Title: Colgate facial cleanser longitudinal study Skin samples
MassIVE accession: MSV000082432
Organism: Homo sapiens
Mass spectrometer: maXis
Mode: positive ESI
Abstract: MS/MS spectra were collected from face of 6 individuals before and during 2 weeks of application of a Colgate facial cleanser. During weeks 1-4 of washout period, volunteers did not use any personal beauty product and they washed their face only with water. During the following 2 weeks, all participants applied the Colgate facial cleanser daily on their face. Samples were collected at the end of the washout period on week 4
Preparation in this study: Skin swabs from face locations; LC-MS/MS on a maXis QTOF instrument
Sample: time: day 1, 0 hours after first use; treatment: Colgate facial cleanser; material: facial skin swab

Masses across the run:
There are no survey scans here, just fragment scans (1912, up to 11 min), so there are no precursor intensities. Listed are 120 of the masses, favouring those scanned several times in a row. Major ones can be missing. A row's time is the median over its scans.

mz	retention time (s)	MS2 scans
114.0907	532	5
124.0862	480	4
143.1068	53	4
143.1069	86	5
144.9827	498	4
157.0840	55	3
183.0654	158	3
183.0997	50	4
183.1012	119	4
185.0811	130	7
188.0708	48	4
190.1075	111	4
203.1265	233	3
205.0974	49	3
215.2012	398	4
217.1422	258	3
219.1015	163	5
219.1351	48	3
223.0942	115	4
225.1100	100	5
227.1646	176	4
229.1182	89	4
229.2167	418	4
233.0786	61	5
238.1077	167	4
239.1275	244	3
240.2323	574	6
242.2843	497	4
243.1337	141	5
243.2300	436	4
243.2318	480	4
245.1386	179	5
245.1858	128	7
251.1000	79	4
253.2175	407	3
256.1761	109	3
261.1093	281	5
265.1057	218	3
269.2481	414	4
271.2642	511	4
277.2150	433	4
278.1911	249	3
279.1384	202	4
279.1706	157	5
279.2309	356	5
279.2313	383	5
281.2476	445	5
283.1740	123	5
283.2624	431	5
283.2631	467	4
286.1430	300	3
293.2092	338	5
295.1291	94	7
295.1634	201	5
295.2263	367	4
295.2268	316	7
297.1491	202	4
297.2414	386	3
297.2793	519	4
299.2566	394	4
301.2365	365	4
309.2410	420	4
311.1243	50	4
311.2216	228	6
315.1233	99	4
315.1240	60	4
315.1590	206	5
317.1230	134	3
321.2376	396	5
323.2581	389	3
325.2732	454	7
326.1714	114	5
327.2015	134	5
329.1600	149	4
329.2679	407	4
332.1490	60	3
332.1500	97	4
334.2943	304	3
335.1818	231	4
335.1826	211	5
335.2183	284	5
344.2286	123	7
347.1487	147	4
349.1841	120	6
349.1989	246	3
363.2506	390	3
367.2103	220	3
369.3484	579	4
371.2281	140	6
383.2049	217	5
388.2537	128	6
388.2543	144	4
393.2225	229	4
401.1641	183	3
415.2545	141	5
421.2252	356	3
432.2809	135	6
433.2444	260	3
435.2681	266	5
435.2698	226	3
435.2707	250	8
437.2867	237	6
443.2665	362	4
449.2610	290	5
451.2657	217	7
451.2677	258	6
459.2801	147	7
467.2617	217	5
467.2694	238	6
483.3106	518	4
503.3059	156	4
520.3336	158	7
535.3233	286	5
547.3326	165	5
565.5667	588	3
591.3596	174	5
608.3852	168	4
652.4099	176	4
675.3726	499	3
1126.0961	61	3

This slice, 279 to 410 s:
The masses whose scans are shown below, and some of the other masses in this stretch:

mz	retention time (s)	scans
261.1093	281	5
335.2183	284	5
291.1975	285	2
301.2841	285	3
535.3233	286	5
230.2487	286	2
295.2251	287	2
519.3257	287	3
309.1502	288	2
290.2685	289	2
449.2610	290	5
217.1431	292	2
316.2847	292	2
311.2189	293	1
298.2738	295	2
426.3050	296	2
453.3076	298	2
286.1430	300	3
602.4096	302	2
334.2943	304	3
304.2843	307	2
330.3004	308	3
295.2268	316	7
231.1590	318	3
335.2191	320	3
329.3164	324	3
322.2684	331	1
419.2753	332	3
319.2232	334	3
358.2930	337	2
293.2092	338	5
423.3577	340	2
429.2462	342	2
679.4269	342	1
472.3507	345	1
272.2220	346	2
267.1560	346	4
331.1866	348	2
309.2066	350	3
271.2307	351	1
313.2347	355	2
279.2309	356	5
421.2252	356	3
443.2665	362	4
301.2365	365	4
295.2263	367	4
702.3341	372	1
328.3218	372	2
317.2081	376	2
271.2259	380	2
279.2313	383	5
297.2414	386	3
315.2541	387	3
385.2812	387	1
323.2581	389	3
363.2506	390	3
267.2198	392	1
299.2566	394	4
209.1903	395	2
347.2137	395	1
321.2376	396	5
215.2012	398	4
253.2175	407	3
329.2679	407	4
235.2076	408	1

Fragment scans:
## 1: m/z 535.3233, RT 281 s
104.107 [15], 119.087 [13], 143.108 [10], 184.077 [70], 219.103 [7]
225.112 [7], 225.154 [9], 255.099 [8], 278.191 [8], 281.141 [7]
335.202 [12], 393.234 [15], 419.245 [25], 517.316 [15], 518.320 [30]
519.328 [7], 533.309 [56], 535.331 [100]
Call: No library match. Formula: undetermined. Losses from the precursor: H2O to 517.316. Fragments with one fitting formula: 143.108 C8H15O2+, 104.107 C5H14NO+. Possible markers: 104.107 (choline).

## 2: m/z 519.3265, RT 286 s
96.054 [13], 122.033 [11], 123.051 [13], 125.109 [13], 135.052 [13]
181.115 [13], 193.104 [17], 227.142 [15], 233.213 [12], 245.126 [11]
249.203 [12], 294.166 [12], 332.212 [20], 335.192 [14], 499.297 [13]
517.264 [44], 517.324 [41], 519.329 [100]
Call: Best ion formula, uncertain: C28H48NaO7+. A better scan would help confirm this. Much of the strong signal is not assigned to this ion.

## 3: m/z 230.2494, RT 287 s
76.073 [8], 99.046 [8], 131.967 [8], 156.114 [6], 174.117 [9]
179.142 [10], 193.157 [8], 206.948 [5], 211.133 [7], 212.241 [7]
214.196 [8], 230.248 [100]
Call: Best ion formula, uncertain: C14H32NO+. A better scan would help confirm this.

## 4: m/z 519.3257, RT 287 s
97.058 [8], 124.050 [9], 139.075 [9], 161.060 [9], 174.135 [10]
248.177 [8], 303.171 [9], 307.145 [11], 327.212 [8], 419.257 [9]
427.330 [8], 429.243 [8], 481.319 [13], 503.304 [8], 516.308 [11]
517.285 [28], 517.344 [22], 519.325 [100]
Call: Best ion formula, uncertain: C28H48NaO7+. A better scan would help confirm this.

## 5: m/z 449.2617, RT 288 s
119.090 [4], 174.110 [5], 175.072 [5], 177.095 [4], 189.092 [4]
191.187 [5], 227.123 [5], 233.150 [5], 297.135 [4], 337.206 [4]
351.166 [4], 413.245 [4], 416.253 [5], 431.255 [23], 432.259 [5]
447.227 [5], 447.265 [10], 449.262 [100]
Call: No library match. Formula: undetermined.

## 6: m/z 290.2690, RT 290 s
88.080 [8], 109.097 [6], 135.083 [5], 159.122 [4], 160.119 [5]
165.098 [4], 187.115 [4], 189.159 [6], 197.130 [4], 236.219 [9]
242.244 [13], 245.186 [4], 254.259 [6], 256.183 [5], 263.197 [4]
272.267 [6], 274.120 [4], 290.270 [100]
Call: Best ion formula, uncertain: C16H36NO3+. A better scan would help confirm this.

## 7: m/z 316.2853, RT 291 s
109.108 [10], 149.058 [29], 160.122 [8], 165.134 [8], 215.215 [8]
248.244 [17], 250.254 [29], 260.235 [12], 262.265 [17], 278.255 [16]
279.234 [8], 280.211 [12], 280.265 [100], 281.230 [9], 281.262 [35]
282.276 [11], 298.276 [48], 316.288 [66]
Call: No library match. Formula: undetermined. Losses from the precursor: H2O to 298.276, 2 H2O to 280.265.

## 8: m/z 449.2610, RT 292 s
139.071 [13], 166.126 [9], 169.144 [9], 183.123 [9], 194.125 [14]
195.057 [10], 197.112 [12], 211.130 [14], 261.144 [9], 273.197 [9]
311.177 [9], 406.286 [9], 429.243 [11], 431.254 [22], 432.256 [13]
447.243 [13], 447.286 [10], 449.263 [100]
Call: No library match. Ranked ion formulas (unconfirmed): C22H38N2NaO6+, score 0.13.

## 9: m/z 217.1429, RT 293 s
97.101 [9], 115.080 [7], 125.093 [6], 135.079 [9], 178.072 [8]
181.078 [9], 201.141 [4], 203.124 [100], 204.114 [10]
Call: Composition C11H21O4+; not identified further. A better scan would help confirm this. Much of the strong signal is not assigned to this ion.

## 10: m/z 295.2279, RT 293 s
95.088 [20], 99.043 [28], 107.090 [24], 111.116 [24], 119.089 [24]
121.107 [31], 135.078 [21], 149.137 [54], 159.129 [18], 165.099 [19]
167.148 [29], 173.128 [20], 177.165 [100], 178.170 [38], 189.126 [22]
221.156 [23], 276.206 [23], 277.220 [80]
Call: Best ion formula, uncertain: C18H31O3+. Much of the strong signal is not assigned to this ion.

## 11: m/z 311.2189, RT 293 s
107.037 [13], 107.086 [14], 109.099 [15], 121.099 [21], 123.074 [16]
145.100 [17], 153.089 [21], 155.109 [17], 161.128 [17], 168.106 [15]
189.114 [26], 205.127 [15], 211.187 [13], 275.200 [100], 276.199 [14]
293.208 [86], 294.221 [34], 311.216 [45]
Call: Composition C18H31O4+; not identified further. A better scan would help confirm this.

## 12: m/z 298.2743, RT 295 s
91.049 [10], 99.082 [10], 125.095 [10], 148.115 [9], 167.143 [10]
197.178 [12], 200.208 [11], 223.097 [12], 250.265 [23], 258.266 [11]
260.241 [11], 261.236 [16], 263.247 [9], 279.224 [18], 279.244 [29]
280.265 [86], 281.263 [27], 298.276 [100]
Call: Composition C18H36NO2+; not identified further.

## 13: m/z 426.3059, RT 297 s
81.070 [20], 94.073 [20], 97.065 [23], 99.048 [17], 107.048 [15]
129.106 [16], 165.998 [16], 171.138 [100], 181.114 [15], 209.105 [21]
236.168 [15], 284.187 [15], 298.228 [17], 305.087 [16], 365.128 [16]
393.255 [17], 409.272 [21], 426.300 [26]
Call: Composition C20H44NO8+; not identified further. A better scan would help confirm this.

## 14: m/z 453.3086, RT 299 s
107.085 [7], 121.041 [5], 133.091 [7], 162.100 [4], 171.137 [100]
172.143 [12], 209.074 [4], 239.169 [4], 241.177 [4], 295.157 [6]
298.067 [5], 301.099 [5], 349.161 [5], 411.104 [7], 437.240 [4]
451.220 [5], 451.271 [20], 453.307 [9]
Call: Best ion formula, uncertain: C22H45O9+. A better scan would help confirm this. (p = 0.65).
Candidates for C22H44O9 [M+H]+, with the chance of each:
  CCCCCCCC(=O)OCCOCCOCCOCCOCCOCCOCCO, p=0.23
  CCCCC(CC)C(=O)OCCOCCOCCOCCOCCOCCOCCO, p=0.13
  not listed, p=0.64
Peak assignments:
  107.085 = C8H11+
  171.137 = C10H19O2+
  453.307 = C22H45O9+ (precursor)

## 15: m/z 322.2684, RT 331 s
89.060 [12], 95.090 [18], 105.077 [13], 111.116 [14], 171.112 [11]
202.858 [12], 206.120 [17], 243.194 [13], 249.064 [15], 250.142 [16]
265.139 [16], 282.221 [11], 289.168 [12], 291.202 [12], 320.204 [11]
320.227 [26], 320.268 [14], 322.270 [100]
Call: Composition C18H37NNaO2+; not identified further. This ion alone may not settle the call.

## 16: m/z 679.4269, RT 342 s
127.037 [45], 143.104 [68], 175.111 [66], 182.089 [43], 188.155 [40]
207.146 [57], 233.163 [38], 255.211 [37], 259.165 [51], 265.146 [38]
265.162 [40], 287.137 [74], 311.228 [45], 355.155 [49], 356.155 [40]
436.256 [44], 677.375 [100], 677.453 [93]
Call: Best ion formula, uncertain: C32H64NaO13+. This ion alone may not settle the call.

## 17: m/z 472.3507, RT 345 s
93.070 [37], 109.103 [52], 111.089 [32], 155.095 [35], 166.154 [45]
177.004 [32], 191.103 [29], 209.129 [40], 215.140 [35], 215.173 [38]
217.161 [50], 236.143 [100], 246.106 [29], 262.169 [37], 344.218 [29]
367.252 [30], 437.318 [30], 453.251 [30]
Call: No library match. Formula: undetermined. Fragments with one fitting formula: 93.070 C7H9+.

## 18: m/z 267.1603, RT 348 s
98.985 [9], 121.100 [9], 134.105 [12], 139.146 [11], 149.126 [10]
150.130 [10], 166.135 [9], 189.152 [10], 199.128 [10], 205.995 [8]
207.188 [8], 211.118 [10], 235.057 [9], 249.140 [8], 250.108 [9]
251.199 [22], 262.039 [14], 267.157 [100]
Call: Best ion formula, uncertain: C15H23O4+. A better scan would help confirm this.

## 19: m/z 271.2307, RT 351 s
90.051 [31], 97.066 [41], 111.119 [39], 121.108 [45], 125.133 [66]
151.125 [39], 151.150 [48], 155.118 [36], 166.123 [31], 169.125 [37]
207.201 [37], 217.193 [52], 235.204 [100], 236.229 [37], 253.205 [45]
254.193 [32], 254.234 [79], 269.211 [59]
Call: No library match. Formula: undetermined.

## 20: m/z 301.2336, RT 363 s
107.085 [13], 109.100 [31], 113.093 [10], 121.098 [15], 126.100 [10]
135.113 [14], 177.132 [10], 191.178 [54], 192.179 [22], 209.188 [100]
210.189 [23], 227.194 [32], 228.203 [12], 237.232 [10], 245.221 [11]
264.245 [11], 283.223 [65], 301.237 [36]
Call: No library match. Formula: undetermined. Losses from the precursor: H2O to 283.223.

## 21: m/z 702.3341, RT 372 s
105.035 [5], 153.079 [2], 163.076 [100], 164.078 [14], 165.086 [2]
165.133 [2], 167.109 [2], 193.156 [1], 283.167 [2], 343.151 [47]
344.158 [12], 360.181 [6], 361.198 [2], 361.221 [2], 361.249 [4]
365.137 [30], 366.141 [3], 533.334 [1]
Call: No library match. Ranked ion formulas (unconfirmed): C40H46F2N3O6+, score 0.84. The first would be C40H45F2N3O6 as [M+H]+.

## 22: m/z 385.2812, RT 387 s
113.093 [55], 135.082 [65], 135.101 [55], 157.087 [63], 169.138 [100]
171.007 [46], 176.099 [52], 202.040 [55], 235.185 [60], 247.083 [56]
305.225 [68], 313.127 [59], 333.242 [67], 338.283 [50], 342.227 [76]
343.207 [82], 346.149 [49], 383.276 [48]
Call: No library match. Formula: undetermined. Fragments with one fitting formula: 135.101 C6H15O3+.

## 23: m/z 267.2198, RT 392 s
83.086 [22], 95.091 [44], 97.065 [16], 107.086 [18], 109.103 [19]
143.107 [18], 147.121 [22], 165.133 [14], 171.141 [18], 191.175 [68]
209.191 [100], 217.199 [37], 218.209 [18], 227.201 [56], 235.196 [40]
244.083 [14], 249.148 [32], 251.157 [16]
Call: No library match. Formula: undetermined.

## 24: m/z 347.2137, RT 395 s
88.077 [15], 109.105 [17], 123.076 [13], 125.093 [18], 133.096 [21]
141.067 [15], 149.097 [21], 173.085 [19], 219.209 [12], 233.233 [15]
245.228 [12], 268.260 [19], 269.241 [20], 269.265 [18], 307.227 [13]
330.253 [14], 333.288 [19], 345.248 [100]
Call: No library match. Formula: undetermined. Fragments with one fitting formula: 133.096 C5H13N2O2+.

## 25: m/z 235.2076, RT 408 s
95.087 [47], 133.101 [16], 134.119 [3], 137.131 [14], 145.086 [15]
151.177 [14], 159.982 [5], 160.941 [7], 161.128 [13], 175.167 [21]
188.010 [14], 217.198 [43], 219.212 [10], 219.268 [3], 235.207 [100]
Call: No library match. Formula: undetermined. Losses from the precursor: H2O to 217.198.

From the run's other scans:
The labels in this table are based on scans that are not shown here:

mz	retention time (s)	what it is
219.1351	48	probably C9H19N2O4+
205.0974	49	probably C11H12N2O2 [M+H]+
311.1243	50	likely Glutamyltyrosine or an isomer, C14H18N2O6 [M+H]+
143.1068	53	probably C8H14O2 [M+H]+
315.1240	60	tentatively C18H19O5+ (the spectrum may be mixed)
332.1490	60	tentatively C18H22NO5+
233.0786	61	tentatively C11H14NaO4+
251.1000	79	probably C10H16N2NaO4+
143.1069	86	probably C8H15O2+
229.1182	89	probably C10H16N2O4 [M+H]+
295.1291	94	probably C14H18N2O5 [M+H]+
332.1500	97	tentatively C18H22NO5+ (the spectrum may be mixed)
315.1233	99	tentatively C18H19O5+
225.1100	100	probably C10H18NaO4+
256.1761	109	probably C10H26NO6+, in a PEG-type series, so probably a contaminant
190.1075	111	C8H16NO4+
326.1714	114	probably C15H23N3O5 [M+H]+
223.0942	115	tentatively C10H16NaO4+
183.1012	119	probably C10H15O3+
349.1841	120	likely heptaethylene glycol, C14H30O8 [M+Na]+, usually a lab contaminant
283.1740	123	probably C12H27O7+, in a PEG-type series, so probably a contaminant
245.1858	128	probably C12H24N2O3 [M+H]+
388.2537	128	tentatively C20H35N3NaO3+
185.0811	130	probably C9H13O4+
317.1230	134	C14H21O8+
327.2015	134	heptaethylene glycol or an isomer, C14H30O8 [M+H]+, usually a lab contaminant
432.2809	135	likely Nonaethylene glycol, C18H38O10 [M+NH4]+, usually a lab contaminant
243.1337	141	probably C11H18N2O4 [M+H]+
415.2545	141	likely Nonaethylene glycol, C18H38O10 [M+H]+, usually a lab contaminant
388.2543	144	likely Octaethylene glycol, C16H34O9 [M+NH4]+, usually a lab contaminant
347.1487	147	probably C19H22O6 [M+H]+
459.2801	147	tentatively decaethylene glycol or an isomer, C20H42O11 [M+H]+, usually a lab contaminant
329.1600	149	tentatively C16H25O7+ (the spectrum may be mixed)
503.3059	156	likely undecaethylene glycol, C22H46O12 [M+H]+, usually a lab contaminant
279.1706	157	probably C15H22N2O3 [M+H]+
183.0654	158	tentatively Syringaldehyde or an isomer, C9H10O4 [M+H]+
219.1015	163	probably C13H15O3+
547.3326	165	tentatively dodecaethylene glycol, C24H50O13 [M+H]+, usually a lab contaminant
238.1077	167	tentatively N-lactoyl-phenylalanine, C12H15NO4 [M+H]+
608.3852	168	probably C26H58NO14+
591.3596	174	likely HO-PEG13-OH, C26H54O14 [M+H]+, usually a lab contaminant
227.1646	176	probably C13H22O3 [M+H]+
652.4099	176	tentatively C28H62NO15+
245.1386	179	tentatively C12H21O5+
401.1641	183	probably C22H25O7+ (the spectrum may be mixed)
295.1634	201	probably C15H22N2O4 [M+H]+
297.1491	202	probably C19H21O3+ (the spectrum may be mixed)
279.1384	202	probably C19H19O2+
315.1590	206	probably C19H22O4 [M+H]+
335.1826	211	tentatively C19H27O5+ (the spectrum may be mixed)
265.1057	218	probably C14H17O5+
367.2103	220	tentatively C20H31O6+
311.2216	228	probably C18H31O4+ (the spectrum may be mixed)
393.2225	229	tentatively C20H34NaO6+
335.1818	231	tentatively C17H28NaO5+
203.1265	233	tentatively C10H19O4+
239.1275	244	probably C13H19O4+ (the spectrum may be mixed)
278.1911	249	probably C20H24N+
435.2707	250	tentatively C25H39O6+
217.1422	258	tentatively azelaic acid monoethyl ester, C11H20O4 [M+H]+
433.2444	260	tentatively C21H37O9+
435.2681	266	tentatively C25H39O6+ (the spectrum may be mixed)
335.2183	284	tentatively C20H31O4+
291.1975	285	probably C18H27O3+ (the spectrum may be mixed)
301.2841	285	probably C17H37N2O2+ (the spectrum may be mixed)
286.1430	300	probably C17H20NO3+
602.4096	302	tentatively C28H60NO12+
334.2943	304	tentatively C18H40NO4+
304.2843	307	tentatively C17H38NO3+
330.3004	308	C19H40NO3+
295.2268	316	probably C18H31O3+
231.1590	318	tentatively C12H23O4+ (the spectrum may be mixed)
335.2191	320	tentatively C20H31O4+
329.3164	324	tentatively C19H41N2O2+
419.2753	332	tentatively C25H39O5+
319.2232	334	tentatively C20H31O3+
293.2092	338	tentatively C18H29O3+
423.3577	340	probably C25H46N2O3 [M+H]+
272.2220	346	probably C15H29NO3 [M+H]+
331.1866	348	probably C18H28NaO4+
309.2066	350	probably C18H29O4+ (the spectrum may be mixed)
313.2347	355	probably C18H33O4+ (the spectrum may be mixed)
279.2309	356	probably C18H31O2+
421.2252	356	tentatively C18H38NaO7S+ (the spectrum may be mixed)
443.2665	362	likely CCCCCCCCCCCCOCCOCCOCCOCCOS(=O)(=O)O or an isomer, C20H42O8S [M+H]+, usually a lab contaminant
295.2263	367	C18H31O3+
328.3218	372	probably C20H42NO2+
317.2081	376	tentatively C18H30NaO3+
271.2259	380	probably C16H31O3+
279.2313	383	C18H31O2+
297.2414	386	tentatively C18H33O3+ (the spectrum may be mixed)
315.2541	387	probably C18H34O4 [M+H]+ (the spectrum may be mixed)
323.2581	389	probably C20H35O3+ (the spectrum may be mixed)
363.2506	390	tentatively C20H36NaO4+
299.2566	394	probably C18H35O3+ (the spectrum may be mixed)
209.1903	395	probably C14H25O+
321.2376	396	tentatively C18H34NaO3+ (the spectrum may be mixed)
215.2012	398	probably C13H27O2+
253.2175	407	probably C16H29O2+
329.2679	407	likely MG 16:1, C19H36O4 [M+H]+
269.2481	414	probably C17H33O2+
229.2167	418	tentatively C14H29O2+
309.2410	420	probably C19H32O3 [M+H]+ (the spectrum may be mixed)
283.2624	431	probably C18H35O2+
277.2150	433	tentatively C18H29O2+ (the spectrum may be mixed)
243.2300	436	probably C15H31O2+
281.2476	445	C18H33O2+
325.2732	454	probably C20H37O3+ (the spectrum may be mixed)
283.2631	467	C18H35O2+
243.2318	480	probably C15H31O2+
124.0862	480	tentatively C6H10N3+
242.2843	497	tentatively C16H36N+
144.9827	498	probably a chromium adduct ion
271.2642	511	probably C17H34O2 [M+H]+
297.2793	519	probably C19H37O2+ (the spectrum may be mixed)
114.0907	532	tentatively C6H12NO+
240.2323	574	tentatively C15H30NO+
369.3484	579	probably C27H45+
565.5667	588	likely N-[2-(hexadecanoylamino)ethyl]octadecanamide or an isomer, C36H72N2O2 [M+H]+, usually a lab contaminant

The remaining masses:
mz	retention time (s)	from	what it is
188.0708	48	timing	probably [M+H-NH3]+ of the molecule that gives 205.0974 (C11H12N2O2)
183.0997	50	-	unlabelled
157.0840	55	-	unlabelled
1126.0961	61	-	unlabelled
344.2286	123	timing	probably [M+NH4]+ of the molecule that gives 349.1841 (likely heptaethylene glycol), usually a lab contaminant
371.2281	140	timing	probably [M+H]+ of the molecule that gives 388.2543 (likely Octaethylene glycol), usually a lab contaminant
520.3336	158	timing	probably [M+NH4]+ of the molecule that gives 503.3059 (likely undecaethylene glycol), usually a lab contaminant
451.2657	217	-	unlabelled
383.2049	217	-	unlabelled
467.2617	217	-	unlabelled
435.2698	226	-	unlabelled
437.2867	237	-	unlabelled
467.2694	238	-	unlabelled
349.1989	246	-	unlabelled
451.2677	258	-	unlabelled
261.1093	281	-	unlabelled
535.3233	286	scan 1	unlabelled
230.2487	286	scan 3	tentatively C14H32NO+
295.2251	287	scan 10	tentatively C18H31O3+ (the spectrum may be mixed)
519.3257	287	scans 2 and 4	tentatively C28H48NaO7+ (the spectrum may be mixed)
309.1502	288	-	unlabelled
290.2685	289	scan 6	tentatively C16H36NO3+
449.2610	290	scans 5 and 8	unlabelled
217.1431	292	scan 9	probably C11H21O4+ (the spectrum may be mixed)
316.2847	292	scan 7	unlabelled
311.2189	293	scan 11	probably C18H31O4+
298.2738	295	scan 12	probably C18H36NO2+
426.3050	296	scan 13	probably C20H44NO8+
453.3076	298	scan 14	tentatively C22H45O9+
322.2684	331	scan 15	probably C18H37NNaO2+
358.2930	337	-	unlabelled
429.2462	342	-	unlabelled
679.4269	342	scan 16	tentatively C32H64NaO13+
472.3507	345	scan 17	unlabelled
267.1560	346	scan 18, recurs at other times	tentatively C15H23O4+ (perhaps background, or a peak's tail)
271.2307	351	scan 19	unlabelled
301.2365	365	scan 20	unlabelled
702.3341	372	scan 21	unlabelled
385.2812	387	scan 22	unlabelled
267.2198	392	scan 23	unlabelled
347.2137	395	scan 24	unlabelled
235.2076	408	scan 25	unlabelled
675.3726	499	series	probably an ethoxylated polymer, one of a series with steps of C2H4O
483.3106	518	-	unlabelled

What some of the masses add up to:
- At 49 s, 2 masses probably come from one molecule, C11H12N2O2: 205.0974 [M+H]+ and 188.0708 [M+H-NH3]+.
- At 120 s, 2 masses probably come from one molecule, likely heptaethylene glycol (C14H30O8), usually a lab contaminant: 349.1841 [M+Na]+ and 344.2286 [M+NH4]+.
- At 144 s, 2 masses probably come from one molecule, likely Octaethylene glycol (C16H34O9), usually a lab contaminant: 388.2543 [M+NH4]+ and 371.2281 [M+H]+.
- At 156 s, 2 masses probably come from one molecule, likely undecaethylene glycol (C22H46O12), usually a lab contaminant: 503.3059 [M+H]+ and 520.3336 [M+NH4]+.